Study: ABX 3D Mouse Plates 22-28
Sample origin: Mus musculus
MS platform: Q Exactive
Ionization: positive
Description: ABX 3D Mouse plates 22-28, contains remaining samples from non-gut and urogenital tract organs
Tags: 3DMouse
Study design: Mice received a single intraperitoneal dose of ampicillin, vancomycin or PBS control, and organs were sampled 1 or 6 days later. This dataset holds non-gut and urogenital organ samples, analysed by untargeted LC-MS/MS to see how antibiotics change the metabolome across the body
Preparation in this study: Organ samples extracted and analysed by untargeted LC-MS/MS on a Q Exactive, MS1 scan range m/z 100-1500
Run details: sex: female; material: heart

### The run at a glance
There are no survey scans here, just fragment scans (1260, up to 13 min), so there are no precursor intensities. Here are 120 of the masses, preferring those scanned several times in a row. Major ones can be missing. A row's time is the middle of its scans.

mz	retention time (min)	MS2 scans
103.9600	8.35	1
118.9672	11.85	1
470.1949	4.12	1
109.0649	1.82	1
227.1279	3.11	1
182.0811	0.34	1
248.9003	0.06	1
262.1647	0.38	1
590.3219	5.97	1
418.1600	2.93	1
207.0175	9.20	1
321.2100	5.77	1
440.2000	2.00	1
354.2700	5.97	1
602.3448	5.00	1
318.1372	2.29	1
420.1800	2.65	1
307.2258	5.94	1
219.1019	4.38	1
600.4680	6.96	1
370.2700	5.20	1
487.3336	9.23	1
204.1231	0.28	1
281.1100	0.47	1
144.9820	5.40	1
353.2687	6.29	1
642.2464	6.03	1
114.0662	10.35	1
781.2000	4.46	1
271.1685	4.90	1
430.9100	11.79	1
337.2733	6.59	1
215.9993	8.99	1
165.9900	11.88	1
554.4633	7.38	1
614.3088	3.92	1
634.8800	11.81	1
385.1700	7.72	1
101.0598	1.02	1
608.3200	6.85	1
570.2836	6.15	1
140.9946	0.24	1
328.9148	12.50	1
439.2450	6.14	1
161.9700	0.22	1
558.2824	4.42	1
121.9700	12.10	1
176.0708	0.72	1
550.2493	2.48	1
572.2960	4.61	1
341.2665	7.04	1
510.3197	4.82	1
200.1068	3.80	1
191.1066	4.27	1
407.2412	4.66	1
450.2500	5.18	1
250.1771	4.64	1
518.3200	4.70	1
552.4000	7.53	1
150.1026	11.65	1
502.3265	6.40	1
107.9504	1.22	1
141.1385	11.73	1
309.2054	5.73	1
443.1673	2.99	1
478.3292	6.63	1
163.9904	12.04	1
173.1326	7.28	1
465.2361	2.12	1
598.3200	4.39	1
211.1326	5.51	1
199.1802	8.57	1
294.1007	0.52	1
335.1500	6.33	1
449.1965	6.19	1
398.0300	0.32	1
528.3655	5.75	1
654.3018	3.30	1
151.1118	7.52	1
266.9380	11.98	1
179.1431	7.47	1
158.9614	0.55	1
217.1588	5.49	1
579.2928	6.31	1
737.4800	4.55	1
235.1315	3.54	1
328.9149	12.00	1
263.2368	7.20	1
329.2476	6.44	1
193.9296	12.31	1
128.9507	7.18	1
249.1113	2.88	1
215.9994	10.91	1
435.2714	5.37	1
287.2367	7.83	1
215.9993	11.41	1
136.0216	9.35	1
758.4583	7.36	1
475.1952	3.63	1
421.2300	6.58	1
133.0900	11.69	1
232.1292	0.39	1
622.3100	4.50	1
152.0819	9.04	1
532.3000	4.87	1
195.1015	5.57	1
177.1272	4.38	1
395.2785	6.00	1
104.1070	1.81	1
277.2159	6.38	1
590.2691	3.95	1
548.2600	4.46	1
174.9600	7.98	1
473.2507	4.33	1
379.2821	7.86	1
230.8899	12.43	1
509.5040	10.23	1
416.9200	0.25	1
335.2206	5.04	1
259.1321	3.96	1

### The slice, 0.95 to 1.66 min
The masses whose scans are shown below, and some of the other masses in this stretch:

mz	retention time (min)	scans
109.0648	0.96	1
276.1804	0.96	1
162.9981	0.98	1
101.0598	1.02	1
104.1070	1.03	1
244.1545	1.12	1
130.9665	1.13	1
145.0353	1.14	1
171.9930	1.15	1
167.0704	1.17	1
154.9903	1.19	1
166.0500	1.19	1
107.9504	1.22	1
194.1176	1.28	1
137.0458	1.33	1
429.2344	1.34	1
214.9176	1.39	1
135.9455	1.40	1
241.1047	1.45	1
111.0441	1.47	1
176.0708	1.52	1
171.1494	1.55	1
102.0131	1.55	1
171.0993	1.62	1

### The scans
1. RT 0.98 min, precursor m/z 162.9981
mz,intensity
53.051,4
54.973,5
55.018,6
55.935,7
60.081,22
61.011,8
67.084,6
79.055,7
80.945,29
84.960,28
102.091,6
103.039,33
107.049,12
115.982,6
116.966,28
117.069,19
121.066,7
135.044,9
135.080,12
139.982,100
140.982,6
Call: Likely inorganic or metal-containing ion. Confidence 0.80.

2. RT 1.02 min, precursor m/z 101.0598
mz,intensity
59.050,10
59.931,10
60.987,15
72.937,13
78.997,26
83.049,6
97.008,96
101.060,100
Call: Ion formula C5H9O2+; adduct and structure open. This scan alone may not settle the call. Some main peaks are unassigned, so the spectrum may be mixed.

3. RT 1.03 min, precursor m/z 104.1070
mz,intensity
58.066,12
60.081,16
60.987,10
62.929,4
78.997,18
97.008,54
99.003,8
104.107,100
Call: Ion formula C5H14NO+; adduct and structure open.

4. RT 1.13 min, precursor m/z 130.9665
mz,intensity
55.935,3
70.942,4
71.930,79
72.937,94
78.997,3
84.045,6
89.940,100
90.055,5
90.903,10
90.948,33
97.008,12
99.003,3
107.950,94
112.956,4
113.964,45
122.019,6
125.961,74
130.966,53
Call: Probably not a sample metabolite as such: iron adduct ion, FeC2H5NO2+. Confidence 0.97.

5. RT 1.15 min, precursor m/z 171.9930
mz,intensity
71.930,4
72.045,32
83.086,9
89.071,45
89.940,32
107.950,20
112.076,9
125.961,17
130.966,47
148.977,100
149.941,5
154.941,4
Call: Likely inorganic or metal-containing ion. Confidence 0.80.

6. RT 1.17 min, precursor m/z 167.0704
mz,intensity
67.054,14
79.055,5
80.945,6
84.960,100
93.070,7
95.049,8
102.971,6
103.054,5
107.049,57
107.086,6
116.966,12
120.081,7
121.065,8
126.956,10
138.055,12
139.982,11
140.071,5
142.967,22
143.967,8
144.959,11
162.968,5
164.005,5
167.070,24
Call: Ion formula C9H11O3+; adduct and structure open. This scan alone may not settle the call. Some main peaks are unassigned, so the spectrum may be mixed.

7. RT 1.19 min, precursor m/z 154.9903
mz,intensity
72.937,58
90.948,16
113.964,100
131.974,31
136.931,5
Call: Likely inorganic or metal-containing ion. Confidence 0.80.

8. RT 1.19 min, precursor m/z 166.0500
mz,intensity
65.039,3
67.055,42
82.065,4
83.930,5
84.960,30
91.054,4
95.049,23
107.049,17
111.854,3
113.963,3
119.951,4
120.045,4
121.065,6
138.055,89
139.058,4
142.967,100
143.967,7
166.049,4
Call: Ion formula C8H8NO3+; adduct and structure open. This scan alone may not settle the call. Confidence 0.96.
Assigned peaks: m/z 67.055 C5H7+ (C3HNO3 lost); m/z 82.065 C5H8N+ (C3O3 lost); m/z 91.054 C7H7+ (CHNO3 lost); m/z 95.049 C6H7O+ (C2HNO2 lost); m/z 107.049 C7H7O+ (CHNO2 lost); m/z 138.055 C7H8NO2+ (CO lost); m/z 166.049 C8H8NO3+ precursor

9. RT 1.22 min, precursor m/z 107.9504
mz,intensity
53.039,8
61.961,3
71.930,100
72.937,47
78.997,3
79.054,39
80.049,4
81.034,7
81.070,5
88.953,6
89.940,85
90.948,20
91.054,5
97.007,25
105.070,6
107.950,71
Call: Likely inorganic or metal-containing ion. Confidence 0.80.

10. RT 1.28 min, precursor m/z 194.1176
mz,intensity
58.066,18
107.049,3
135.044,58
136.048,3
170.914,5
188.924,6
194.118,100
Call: Tentatively (4-carboxyphenyl)methyl-trimethylazanium, C[N+](C)(C)Cc1ccc(C(=O)O)cc1 (C11H16NO2, [M]+). Confidence 0.57.
Chance of each structure for C11H16NO2 [M]+: (4-carboxyphenyl)methyl-trimethylazanium, C[N+](C)(C)Cc1ccc(C(=O)O)cc1: 57%; (3-carboxyphenyl)methyl-trimethylazanium, C[N+](C)(C)Cc1cccc(C(=O)O)c1: 6%; something else: 37%
Assigned peaks: m/z 58.066 C3H8N+; m/z 107.049 C7H7O+ (C4H9NO lost); m/z 135.044 C8H7O2+ (C3H9N lost); m/z 194.118 C11H16NO2+ precursor

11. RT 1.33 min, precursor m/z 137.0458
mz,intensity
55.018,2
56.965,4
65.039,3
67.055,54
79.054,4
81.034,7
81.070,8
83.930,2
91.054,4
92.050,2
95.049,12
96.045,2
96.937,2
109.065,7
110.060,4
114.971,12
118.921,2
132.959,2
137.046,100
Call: Best ion formula, uncertain: C5H5N4O+.

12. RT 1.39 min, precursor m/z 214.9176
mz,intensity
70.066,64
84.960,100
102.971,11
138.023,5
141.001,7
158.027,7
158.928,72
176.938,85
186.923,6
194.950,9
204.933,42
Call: Likely inorganic or metal-containing ion. Confidence 0.80.

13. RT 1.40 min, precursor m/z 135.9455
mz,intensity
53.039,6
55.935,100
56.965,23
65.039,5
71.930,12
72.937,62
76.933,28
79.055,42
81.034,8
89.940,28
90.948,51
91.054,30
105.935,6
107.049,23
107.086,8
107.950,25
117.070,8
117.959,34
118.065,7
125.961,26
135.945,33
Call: Likely inorganic or metal-containing ion. Confidence 0.80.

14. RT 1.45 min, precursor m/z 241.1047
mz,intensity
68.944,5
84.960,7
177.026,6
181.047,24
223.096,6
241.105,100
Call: Best ion formula, uncertain: C10H18NaO5+. This scan alone may not settle the call. Confidence 0.88.
Assigned peaks: m/z 181.047 C7H10NaO4+ (C3H8O lost); m/z 241.105 C10H18NaO5+ precursor

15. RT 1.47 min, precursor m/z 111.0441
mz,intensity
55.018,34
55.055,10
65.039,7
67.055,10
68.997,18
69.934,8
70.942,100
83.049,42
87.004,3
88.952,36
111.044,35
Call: Ion C6H7O2+, likely [M+H]+ of C6H6O2; structure open.

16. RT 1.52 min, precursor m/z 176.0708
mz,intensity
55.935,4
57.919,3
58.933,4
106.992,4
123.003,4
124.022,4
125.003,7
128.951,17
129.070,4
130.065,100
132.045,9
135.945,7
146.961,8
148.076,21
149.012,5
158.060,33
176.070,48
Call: Ion C10H10NO2+, likely [M+H]+ of C10H9NO2; structure open. Confidence 0.80.
Chance of each structure for C10H9NO2 [M+H]+: 4,5-dihydro-1H-1-benzazepine-2,3-dione, O=C1CCc2ccccc2NC1=O: 7%; Indole-3-acetic acid, O=C(O)Cc1c[nH]c2ccccc12: 3%; something else: 90%
Assigned peaks: m/z 130.065 C9H8N+ (CH2O2 lost); m/z 132.045 C8H6NO+ (C2H4O lost); m/z 148.076 C9H10NO+ (CO lost); m/z 158.060 C10H8NO+ (H2O lost); m/z 176.070 C10H10NO2+ precursor

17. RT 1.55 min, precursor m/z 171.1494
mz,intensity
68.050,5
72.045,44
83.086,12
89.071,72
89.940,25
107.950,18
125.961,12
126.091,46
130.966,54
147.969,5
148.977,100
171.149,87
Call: Best ion formula, uncertain: C9H19N2O+.

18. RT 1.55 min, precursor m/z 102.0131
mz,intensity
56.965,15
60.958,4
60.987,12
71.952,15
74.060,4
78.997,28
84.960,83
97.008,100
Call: Likely inorganic or metal-containing ion. Confidence 0.80.

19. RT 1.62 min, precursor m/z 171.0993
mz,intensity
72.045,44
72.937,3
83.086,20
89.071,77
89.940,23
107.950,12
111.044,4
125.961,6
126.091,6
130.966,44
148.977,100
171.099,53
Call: No annotation.

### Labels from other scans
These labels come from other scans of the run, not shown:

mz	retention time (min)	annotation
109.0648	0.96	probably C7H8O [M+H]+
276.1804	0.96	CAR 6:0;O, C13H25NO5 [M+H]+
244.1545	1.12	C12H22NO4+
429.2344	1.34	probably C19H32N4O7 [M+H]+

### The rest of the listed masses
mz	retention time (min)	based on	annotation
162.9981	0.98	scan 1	probably an inorganic or metal-containing ion
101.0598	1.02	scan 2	probably C5H9O2+ (the spectrum may be mixed)
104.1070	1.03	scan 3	probably C5H14NO+
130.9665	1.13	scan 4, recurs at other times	probably an iron adduct ion (perhaps background, or a peak's tail)
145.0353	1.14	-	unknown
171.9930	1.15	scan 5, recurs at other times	probably an inorganic or metal-containing ion (perhaps background, or a peak's tail)
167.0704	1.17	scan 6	probably C9H11O3+ (the spectrum may be mixed)
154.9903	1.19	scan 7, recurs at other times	probably an inorganic or metal-containing ion (perhaps background, or a peak's tail)
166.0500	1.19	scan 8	probably C8H8NO3+
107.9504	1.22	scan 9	probably an inorganic or metal-containing ion
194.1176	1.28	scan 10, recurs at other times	tentatively (4-carboxyphenyl)methyl-trimethylazanium, C11H16NO2 [M]+, usually a lab contaminant (perhaps background, or a peak's tail)
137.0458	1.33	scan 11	tentatively C5H5N4O+
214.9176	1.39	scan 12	probably an inorganic or metal-containing ion
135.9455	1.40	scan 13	probably an inorganic or metal-containing ion
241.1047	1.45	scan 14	tentatively C10H18NaO5+
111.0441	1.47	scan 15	probably C6H6O2 [M+H]+
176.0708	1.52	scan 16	probably C10H9NO2 [M+H]+
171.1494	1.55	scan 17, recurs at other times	tentatively C9H19N2O+ (perhaps background, or a peak's tail)
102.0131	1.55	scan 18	probably an inorganic or metal-containing ion
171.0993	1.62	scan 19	unknown